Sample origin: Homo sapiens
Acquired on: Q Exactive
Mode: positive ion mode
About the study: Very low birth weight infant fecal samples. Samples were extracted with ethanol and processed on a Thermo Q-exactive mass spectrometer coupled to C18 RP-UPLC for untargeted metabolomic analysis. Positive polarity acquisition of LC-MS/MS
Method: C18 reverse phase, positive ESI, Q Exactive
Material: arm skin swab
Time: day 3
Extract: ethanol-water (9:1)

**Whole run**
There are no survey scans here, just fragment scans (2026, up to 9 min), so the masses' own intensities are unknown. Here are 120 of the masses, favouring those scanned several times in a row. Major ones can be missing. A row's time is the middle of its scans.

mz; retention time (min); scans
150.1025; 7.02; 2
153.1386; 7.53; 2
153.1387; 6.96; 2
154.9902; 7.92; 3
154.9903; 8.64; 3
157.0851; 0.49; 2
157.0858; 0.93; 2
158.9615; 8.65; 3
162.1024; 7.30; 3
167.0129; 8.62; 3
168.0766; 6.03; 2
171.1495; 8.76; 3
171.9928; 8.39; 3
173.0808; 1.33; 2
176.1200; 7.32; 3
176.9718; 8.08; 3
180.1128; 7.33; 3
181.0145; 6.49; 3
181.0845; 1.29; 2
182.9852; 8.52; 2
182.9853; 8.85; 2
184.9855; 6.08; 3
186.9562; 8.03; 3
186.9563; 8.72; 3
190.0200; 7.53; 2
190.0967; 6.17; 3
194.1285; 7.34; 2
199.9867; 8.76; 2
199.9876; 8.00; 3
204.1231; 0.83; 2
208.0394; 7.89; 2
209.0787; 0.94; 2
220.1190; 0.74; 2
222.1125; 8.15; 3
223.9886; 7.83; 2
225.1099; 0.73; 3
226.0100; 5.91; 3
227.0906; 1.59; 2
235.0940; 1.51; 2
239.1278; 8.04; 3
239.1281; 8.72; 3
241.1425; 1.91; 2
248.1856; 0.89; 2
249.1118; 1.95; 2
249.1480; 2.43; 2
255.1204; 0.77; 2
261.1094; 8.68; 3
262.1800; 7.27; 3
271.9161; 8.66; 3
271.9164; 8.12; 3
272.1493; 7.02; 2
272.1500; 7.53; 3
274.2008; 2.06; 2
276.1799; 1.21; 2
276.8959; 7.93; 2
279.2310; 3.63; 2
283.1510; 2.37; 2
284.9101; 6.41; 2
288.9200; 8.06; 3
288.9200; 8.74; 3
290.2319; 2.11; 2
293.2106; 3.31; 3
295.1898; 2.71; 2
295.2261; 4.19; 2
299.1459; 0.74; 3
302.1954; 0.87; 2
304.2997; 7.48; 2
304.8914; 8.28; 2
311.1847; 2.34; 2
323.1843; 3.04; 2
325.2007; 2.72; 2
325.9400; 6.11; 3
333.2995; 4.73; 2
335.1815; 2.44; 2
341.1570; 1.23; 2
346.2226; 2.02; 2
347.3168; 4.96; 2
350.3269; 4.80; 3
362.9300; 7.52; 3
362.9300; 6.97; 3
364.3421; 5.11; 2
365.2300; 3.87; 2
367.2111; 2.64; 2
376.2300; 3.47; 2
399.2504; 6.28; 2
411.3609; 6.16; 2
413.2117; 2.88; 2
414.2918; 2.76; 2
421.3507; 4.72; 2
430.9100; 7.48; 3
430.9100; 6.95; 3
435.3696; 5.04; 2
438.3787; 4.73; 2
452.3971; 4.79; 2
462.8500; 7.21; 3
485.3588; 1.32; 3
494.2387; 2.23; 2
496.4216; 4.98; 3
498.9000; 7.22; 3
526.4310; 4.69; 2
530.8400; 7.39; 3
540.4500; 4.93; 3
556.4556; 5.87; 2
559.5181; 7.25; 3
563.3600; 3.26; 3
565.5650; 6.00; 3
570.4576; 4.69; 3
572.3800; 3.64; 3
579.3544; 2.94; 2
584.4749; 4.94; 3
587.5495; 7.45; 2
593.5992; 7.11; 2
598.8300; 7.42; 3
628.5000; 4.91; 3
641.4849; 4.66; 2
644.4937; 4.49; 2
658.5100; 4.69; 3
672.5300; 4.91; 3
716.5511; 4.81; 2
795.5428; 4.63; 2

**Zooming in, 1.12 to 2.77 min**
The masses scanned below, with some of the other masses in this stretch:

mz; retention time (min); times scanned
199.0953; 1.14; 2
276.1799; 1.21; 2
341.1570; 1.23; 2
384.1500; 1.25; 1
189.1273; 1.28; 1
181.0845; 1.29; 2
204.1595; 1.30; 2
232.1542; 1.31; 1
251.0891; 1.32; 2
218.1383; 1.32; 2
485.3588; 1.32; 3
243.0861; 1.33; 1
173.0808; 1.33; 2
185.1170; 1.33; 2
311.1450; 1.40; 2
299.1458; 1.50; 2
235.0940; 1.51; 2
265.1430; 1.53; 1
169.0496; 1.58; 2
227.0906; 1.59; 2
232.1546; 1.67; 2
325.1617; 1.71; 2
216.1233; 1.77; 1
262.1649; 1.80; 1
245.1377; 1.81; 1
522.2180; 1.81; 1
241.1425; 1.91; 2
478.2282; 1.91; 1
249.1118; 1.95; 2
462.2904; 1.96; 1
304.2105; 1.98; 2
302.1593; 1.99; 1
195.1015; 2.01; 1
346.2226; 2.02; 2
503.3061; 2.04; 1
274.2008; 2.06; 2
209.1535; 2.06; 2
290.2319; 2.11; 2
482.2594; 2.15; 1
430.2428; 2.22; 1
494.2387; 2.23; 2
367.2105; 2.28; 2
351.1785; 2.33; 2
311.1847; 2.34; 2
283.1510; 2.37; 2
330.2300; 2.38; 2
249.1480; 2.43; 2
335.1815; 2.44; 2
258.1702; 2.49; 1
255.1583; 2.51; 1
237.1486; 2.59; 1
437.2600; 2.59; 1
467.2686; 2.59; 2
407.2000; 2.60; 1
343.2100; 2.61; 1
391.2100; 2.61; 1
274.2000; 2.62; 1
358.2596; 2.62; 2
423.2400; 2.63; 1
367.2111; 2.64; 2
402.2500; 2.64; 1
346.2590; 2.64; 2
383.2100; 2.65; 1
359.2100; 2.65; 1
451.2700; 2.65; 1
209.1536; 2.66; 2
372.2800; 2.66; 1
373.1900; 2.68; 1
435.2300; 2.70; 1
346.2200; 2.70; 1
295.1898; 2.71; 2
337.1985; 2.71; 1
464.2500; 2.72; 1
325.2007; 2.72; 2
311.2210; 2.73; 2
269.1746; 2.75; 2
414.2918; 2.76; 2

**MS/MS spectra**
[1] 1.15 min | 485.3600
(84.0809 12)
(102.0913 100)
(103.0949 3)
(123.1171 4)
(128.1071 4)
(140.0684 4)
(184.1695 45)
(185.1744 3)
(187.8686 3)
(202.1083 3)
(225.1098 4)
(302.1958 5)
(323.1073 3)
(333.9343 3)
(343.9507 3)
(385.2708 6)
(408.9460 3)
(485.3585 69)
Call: Likely formula C26H48N2O6 ([M+H]+, ion C26H49N2O6+).
Chance of each structure for C26H48N2O6 [M+H]+: CC1(C)CC(OC(=O)CCC(=O)OC2CC(C)(C)N(CCO)C(C)(C)C2)CC(C)(C)N1CCO 0.49; CCON1C(C)(C)CC(OC(=O)CCC(=O)OC2CC(C)(C)N(OCC)C(C)(C)C2)CC1(C)C 0.05; not listed 0.46
Peak assignments: 84.0809: C5H10N+; 102.0913: C5H12NO+; 123.1171: C9H15+; 184.1695: C11H22NO+; 302.1958: C15H28NO5+; 385.2708: C20H37N2O5+; 485.3585: C26H49N2O6+ precursor

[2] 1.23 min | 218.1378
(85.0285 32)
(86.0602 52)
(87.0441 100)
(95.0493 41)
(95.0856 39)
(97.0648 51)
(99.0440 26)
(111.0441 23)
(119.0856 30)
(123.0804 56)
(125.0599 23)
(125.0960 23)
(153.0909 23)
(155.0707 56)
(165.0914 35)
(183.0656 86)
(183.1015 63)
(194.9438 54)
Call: Ion formula C10H20NO4+; adduct and structure open.
Peak assignments: 85.0285: C4H5O2+; 87.0441: C4H7O2+; 95.0493: C6H7O+; 95.0856: C7H11+; 97.0648: C6H9O+; 99.0440: C5H7O2+; 111.0441: C6H7O2+; 119.0856: C9H11+; 125.0599: C7H9O2+; 153.0909: C9H13O2+; 155.0707: C8H11O3+; 165.0914: C10H13O2+; 183.1015: C10H15O3+

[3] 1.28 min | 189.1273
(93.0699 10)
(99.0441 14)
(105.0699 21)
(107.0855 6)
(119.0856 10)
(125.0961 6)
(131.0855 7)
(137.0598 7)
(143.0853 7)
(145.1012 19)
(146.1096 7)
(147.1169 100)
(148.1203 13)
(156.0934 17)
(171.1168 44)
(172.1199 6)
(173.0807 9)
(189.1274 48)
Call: Ion formula C13H17O+; adduct and structure open.
Peak assignments: 93.0699: C7H9+; 105.0699: C8H9+; 107.0855: C8H11+; 119.0856: C9H11+; 131.0855: C10H11+; 143.0853: C11H11+; 145.1012: C11H13+; 147.1169: C11H15+; 156.0934: C12H12+•; 171.1168: C13H15+; 189.1274: C13H17O+ precursor

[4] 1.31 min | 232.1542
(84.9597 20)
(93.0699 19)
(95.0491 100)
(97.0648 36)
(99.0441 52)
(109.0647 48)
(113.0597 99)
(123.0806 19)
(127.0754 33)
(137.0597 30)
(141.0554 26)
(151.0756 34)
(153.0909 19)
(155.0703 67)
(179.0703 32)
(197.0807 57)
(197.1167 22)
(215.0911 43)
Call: Likely formula C11H18O4 ([M+NH4]+, ion C11H22NO4+).
Peak assignments: 93.0699: C7H9+; 95.0491: C6H7O+; 97.0648: C6H9O+; 99.0441: C5H7O2+; 109.0647: C7H9O+; 113.0597: C6H9O2+; 127.0754: C7H11O2+; 137.0597: C8H9O2+; 151.0756: C9H11O2+; 153.0909: C9H13O2+; 155.0703: C8H11O3+; 197.1167: C11H17O3+

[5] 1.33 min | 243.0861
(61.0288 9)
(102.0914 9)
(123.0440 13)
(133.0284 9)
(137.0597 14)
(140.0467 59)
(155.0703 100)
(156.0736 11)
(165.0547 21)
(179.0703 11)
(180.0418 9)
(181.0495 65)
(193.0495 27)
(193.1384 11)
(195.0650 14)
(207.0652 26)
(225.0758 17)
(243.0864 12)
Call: Likely formula C11H14O6 ([M+H]+, ion C11H15O6+). Likely class: Organooxygen compounds.
Chance of each structure for C11H14O6 [M+H]+: 2,3-dihydroxy-1-(4-hydroxy-3,5-dimethoxyphenyl)propan-1-one, COc1cc(C(=O)C(O)CO)cc(OC)c1O 0.48; methyl 2-hydroxy-2-(4-hydroxy-3,5-dimethoxyphenyl)acetate, COC(=O)C(O)c1cc(OC)c(O)c(OC)c1 0.04; not listed 0.48
Peak assignments: 61.0288: C2H5O2+; 123.0440: C7H7O2+; 133.0284: C8H5O2+; 137.0597: C8H9O2+; 140.0467: C7H8O3+•; 155.0703: C8H11O3+; 165.0547: C9H9O3+; 179.0703: C10H11O3+; 181.0495: C9H9O4+; 193.0495: C10H9O4+; 195.0650: C10H11O4+; 207.0652: C11H11O4+; 225.0758: C11H13O5+; 243.0864: C11H15O6+ precursor

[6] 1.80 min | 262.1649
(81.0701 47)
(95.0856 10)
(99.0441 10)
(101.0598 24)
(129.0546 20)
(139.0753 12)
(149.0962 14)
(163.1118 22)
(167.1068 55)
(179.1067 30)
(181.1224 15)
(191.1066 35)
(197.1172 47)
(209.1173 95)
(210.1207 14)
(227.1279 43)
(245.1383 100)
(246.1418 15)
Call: Likely formula C12H20O5 ([M+NH4]+, ion C12H24NO5+).
Peak assignments: 81.0701: C6H9+; 95.0856: C7H11+; 99.0441: C5H7O2+; 101.0598: C5H9O2+; 129.0546: C6H9O3+; 139.0753: C8H11O2+; 149.0962: C10H13O+; 163.1118: C11H15O+; 167.1068: C10H15O2+; 179.1067: C11H15O2+; 181.1224: C11H17O2+; 191.1066: C12H15O2+; 197.1172: C11H17O3+; 209.1173: C12H17O3+; 227.1279: C12H19O4+; 245.1383: C12H21O5+

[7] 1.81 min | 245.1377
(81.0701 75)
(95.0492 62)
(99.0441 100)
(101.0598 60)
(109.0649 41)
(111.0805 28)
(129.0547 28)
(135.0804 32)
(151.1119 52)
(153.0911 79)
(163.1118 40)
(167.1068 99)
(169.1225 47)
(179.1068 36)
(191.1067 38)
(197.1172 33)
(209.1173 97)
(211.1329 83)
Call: Appears at about the same time as scan 6, and the two masses fit one molecule, C12H20O5, as [M+NH4]+ there and [M+H]+ here. The ion is then C12H21O5+.
Peak assignments: 81.0701: C6H9+; 95.0492: C6H7O+; 99.0441: C5H7O2+; 101.0598: C5H9O2+; 109.0649: C7H9O+; 111.0805: C7H11O+; 129.0547: C6H9O3+; 135.0804: C9H11O+; 151.1119: C10H15O+; 153.0911: C9H13O2+; 163.1118: C11H15O+; 167.1068: C10H15O2+; 169.1225: C10H17O2+; 179.1068: C11H15O2+; 191.1067: C12H15O2+; 197.1172: C11H17O3+; 209.1173: C12H17O3+

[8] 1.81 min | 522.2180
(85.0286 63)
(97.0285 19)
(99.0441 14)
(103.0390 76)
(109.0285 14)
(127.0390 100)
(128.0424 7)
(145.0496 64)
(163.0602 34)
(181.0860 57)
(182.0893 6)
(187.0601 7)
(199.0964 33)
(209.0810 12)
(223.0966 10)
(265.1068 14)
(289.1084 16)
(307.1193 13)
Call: Likely formula C22H32O13 ([M+NH4]+, ion C22H36NO13+).
Peak assignments: 85.0286: C4H5O2+; 97.0285: C5H5O2+; 99.0441: C5H7O2+; 103.0390: C4H7O3+; 109.0285: C6H5O2+; 127.0390: C6H7O3+; 145.0496: C6H9O4+; 163.0602: C6H11O5+; 181.0860: C10H13O3+; 187.0601: C8H11O5+; 199.0964: C10H15O4+; 209.0810: C11H13O4+; 223.0966: C12H15O4+; 265.1068: C14H17O5+

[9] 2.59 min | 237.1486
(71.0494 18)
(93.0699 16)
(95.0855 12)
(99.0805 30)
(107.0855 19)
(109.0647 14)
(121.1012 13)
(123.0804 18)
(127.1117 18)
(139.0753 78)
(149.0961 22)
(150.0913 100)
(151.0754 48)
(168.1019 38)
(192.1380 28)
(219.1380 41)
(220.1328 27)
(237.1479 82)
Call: Likely formula C14H20O3 ([M+H]+, ion C14H21O3+).
Peak assignments: 71.0494: C4H7O+; 93.0699: C7H9+; 95.0855: C7H11+; 99.0805: C6H11O+; 107.0855: C8H11+; 109.0647: C7H9O+; 121.1012: C9H13+; 127.1117: C8H15O+; 139.0753: C8H11O2+; 149.0961: C10H13O+; 151.0754: C9H11O2+; 219.1380: C14H19O2+; 237.1479: C14H21O3+ precursor

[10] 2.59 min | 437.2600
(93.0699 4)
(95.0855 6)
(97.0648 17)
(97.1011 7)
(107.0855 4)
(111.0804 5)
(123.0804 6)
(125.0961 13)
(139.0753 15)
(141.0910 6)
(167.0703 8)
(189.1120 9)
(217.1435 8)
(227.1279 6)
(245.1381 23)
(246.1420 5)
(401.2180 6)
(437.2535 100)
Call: Small ions: 107.0855 C8H11+, 97.1011 C7H13+, 95.0855 C7H11+, 93.0699 C7H9+.

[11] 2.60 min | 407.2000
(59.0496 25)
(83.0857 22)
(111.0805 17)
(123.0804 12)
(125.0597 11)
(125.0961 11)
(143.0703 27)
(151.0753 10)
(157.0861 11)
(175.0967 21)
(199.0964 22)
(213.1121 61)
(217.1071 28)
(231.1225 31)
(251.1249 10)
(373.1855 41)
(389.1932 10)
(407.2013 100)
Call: Small ions: 83.0857 C6H11+, 59.0496 C3H7O+.

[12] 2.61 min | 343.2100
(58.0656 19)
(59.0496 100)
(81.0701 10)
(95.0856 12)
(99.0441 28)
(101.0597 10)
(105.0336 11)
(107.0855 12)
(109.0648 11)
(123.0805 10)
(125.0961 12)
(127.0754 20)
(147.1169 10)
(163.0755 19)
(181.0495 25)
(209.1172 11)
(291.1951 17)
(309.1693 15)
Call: Likely formula C18H30O6 ([M+H]+, ion C18H31O6+).
Peak assignments: 59.0496: C3H7O+; 81.0701: C6H9+; 95.0856: C7H11+; 99.0441: C5H7O2+; 101.0597: C5H9O2+; 105.0336: C7H5O+; 107.0855: C8H11+; 109.0648: C7H9O+; 127.0754: C7H11O2+; 147.1169: C11H15+; 163.0755: C10H11O2+; 181.0495: C9H9O4+; 209.1172: C12H17O3+; 309.1693: C17H25O5+

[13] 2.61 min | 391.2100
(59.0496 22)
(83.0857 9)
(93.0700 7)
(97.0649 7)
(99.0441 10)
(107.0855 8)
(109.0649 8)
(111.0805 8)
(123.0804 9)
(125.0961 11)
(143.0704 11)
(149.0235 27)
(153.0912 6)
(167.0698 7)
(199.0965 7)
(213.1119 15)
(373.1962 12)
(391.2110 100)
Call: Tentative composition C22H31O6+. This scan alone may not settle the call.
Peak assignments: 59.0496: C3H7O+; 83.0857: C6H11+; 93.0700: C7H9+; 97.0649: C6H9O+; 99.0441: C5H7O2+; 107.0855: C8H11+; 109.0649: C7H9O+; 111.0805: C7H11O+; 143.0704: C7H11O3+; 149.0235: C8H5O3+; 153.0912: C9H13O2+; 167.0698: C9H11O3+; 199.0965: C10H15O4+; 213.1119: C11H17O4+; 391.2110: C22H31O6+ precursor

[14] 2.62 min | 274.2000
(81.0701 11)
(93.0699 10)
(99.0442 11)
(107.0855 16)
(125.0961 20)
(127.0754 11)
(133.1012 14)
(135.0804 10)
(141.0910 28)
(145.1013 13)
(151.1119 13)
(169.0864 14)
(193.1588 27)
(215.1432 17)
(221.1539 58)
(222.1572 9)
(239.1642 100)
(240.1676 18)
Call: Tentative composition C14H28NO4+.
Peak assignments: 81.0701: C6H9+; 93.0699: C7H9+; 99.0442: C5H7O2+; 107.0855: C8H11+; 127.0754: C7H11O2+; 133.1012: C10H13+; 135.0804: C9H11O+; 141.0910: C8H13O2+; 145.1013: C11H13+; 193.1588: C13H21O+; 221.1539: C14H21O2+; 239.1642: C14H23O3+

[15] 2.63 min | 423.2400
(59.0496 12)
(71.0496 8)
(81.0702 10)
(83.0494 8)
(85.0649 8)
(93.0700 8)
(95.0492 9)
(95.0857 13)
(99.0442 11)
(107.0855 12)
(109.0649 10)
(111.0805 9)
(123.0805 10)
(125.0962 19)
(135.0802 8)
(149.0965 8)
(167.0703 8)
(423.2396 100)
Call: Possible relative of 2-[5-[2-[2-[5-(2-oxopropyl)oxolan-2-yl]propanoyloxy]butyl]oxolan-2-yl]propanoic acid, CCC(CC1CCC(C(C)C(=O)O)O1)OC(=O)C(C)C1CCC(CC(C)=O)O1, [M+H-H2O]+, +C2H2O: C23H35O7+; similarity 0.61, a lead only. Formula candidates: C23H35O7+, score 0.16. Small ions: 149.0965 C10H13O+, 107.0855 C8H11+, 95.0857 C7H11+, 93.0700 C7H9+, 83.0494 C5H7O+, 81.0702 C6H9+, 71.0496 C4H7O+, 59.0496 C3H7O+.

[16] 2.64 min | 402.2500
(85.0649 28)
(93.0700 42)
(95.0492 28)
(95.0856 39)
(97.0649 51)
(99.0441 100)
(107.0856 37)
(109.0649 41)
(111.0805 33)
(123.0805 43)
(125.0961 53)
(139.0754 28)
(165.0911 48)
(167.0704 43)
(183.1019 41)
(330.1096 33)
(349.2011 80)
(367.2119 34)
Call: Likely formula C20H32O7 ([M+NH4]+, ion C20H36NO7+).
Peak assignments: 85.0649: C5H9O+; 93.0700: C7H9+; 95.0492: C6H7O+; 95.0856: C7H11+; 97.0649: C6H9O+; 99.0441: C5H7O2+; 107.0856: C8H11+; 109.0649: C7H9O+; 111.0805: C7H11O+; 139.0754: C8H11O2+; 165.0911: C10H13O2+; 167.0704: C9H11O3+; 183.1019: C10H15O3+; 349.2011: C20H29O5+; 367.2119: C20H31O6+

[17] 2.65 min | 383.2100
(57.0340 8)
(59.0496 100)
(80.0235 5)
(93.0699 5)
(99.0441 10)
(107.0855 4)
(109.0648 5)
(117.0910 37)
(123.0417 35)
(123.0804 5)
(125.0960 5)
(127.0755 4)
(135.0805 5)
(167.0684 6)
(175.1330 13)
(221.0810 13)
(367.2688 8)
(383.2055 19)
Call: Small ions: 59.0496 C3H7O+, 57.0340 C3H5O+.

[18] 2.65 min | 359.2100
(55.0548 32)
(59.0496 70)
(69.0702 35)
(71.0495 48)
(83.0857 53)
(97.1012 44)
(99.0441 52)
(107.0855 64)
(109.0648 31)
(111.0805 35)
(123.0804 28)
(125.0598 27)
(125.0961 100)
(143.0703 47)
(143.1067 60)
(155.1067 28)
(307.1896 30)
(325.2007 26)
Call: Small ions: 107.0855 C8H11+, 97.1012 C7H13+, 83.0857 C6H11+, 71.0495 C4H7O+, 69.0702 C5H9+, 59.0496 C3H7O+, 55.0548 C4H7+.

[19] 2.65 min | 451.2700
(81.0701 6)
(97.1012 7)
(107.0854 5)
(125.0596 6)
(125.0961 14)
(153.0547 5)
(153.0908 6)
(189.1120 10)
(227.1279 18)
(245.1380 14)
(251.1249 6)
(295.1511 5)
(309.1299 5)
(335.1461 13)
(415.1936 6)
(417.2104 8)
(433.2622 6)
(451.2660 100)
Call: Tentative composition C25H39O7+. This scan alone may not settle the call.
Peak assignments: 81.0701: C6H9+; 97.1012: C7H13+; 107.0854: C8H11+; 125.0596: C7H9O2+; 153.0547: C8H9O3+; 153.0908: C9H13O2+; 189.1120: C9H17O4+; 227.1279: C12H19O4+; 245.1380: C12H21O5+; 451.2660: C25H39O7+ precursor

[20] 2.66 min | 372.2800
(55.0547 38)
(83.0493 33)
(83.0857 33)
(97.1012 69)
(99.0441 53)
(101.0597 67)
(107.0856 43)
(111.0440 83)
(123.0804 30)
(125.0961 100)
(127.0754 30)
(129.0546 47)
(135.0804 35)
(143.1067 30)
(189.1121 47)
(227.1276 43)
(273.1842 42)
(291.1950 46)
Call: Small ions: 107.0856 C8H11+, 97.1012 C7H13+, 83.0857 C6H11+, 55.0547 C4H7+.

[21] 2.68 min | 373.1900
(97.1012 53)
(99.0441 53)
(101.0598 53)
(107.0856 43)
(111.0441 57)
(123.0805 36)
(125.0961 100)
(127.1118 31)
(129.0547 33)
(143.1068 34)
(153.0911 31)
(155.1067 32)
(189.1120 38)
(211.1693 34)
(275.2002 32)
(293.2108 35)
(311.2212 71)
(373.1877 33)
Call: Small ions: 107.0856 C8H11+, 97.1012 C7H13+.

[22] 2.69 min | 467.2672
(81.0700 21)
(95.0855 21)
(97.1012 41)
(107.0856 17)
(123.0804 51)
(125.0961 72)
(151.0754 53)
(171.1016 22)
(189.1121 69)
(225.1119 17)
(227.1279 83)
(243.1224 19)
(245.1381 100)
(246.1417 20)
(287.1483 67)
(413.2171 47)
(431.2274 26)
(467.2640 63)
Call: Tentative composition C21H40NO10+. What was isolated is the M+1 isotope of that ion.

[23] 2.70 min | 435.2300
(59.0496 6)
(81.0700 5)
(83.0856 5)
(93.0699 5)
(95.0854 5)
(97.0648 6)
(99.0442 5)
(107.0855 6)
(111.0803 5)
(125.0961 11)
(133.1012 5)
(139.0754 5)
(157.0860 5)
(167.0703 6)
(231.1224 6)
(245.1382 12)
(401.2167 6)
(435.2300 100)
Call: Tentative composition C26H36KO3+. This ion alone may not settle the call.
Peak assignments: 59.0496: C3H7O+; 81.0700: C6H9+; 83.0856: C6H11+; 93.0699: C7H9+; 95.0854: C7H11+; 97.0648: C6H9O+; 99.0442: C5H7O2+; 107.0855: C8H11+; 111.0803: C7H11O+; 133.1012: C10H13+; 139.0754: C8H11O2+; 157.0860: C8H13O3+; 167.0703: C9H11O3+; 435.2300: C26H36KO3+ precursor

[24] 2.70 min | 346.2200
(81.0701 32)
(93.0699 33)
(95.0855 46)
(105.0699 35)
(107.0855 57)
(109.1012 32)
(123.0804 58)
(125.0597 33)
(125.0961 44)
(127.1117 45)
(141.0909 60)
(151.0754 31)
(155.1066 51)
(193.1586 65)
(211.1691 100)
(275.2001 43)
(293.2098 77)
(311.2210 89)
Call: Tentative composition C17H32NO6+. This scan alone may not settle the call.
Peak assignments: 81.0701: C6H9+; 93.0699: C7H9+; 95.0855: C7H11+; 105.0699: C8H9+; 107.0855: C8H11+; 109.1012: C8H13+; 125.0597: C7H9O2+; 127.1117: C8H15O+; 141.0909: C8H13O2+; 151.0754: C9H11O2+; 155.1066: C9H15O2+; 193.1586: C13H21O+; 211.1691: C13H23O2+

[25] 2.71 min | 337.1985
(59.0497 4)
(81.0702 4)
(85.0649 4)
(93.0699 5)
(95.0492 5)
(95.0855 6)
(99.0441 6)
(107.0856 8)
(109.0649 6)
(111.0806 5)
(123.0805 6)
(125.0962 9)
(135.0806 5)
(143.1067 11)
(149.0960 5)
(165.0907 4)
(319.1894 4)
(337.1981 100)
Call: Formula candidates: C19H29O5+, score 0.78; C17H30NaO5+, score 0.15. Under C19H29O5+: fragment formulas: 319.1894 C19H27O4+, 165.0907 C10H13O2+, 149.0960 C10H13O+, 143.1067 C8H15O2+, 135.0806 C9H11O+, 111.0806 C7H11O+, 109.0649 C7H9O+, 107.0856 C8H11+, 99.0441 C5H7O2+, 95.0855 C7H11+, 95.0492 C6H7O+, 93.0699 C7H9+, 85.0649 C5H9O+, 81.0702 C6H9+, 59.0497 C3H7O+. Mass differences fit H2O to 319.1894.

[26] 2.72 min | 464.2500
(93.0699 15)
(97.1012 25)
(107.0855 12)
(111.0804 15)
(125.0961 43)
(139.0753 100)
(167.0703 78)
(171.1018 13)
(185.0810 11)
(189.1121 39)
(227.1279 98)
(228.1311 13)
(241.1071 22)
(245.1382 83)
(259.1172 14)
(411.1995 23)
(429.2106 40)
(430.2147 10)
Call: Tentative composition C21H38NO10+.
Peak assignments: 93.0699: C7H9+; 97.1012: C7H13+; 107.0855: C8H11+; 111.0804: C7H11O+; 139.0753: C8H11O2+; 167.0703: C9H11O3+; 171.1018: C9H15O3+; 185.0810: C9H13O4+; 189.1121: C9H17O4+; 227.1279: C12H19O4+; 241.1071: C12H17O5+; 245.1382: C12H21O5+; 259.1172: C12H19O6+; 411.1995: C21H31O8+; 429.2106: C21H33O9+

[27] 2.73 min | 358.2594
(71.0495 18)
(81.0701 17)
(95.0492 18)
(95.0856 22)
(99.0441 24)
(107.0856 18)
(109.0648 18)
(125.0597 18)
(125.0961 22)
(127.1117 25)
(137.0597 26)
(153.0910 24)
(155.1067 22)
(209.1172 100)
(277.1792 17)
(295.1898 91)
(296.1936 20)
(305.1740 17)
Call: Likely formula C19H32O5 ([M+NH4]+, ion C19H36NO5+). This scan alone may not settle the call.
Peak assignments: 71.0495: C4H7O+; 81.0701: C6H9+; 95.0492: C6H7O+; 95.0856: C7H11+; 99.0441: C5H7O2+; 107.0856: C8H11+; 109.0648: C7H9O+; 125.0597: C7H9O2+; 127.1117: C8H15O+; 137.0597: C8H9O2+; 153.0910: C9H13O2+; 155.1067: C9H15O2+; 277.1792: C17H25O3+; 295.1898: C17H27O4+

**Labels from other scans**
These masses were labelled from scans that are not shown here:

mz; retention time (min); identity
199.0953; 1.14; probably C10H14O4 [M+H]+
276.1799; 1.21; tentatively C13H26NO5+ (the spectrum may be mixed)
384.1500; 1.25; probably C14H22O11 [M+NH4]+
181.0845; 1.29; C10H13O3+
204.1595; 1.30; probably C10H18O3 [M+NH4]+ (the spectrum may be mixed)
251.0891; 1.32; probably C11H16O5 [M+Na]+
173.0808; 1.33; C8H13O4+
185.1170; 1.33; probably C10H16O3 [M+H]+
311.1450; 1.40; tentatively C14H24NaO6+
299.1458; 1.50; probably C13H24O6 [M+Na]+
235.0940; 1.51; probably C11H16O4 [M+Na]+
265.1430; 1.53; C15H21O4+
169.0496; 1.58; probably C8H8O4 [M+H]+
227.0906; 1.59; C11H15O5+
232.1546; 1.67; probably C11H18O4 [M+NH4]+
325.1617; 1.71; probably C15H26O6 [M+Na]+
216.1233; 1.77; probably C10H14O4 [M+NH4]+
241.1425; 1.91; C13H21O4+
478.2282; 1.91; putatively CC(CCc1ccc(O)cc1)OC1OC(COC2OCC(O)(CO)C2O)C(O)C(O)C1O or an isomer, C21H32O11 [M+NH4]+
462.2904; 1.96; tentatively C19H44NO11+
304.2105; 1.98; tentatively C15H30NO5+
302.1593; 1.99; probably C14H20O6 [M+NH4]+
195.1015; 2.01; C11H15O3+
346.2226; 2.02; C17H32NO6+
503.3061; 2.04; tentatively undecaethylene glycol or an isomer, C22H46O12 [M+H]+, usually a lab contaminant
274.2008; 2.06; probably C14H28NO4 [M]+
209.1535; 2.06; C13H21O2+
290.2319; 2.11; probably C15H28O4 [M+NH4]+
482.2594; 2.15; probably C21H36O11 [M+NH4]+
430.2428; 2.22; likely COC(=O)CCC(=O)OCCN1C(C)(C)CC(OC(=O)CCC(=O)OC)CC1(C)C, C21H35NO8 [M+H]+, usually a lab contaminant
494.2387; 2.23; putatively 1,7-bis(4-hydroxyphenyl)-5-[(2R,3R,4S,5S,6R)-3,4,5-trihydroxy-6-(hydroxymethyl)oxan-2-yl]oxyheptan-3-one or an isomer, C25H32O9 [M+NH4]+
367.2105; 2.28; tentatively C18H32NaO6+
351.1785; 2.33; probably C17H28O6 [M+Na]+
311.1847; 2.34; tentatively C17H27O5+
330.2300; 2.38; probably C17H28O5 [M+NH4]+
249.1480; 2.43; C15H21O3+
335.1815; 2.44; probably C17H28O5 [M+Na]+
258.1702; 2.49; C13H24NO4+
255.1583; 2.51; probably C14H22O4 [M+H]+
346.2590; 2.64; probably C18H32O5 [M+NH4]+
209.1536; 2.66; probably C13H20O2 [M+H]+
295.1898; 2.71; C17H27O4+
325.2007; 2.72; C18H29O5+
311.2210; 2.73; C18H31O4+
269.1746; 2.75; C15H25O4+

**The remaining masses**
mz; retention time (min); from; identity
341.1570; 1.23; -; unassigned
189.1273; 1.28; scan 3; C13H17O+
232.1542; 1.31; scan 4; probably C11H18O4 [M+NH4]+
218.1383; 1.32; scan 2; C10H20NO4+
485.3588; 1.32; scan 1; probably C26H48N2O6 [M+H]+
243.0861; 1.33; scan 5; probably C11H14O6 [M+H]+
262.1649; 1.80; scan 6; probably C12H20O5 [M+NH4]+
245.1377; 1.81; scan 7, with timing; probably [M+H]+ of the molecule that gives 262.1649 (C12H20O5)
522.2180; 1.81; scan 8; probably C22H32O13 [M+NH4]+
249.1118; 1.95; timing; probably [M+H-2H2O]+ of the molecule that gives 302.1593 (C14H20O6)
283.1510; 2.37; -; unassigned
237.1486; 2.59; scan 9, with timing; probably [M+H-H2O]+ of the molecule that gives 255.1583 (C14H22O4)
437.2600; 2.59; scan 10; unassigned
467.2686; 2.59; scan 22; perhaps an isotope peak of C21H40NO10+
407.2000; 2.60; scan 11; unassigned
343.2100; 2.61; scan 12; probably C18H30O6 [M+H]+
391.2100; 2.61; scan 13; tentatively C22H31O6+
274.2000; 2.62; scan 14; tentatively C14H28NO4+
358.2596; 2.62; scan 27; probably C19H32O5 [M+NH4]+
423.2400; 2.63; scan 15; unassigned
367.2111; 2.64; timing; probably [M+H-H2O]+ of the molecule that gives 402.2500 (C20H32O7)
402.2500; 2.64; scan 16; probably C20H32O7 [M+NH4]+
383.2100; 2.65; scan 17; unassigned
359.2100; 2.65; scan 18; unassigned
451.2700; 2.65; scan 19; tentatively C25H39O7+
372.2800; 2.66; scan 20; unassigned
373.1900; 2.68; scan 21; unassigned
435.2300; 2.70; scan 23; tentatively C26H36KO3+
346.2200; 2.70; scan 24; tentatively C17H32NO6+
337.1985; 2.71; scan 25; unassigned
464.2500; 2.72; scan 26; tentatively C21H38NO10+
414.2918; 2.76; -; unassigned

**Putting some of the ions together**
- At 1.80 min, 2 masses probably come from one molecule, C12H20O5: 262.1649 [M+NH4]+ and 245.1377 [M+H]+.
- At 1.99 min, 2 masses probably come from one molecule, C14H20O6: 302.1593 [M+NH4]+ and 249.1118 [M+H-2H2O]+.
- At 2.51 min, 2 masses probably come from one molecule, C14H22O4: 255.1583 [M+H]+ and 237.1486 [M+H-H2O]+.
- At 2.64 min, 2 masses probably come from one molecule, C20H32O7: 402.2500 [M+NH4]+ and 367.2111 [M+H-H2O]+.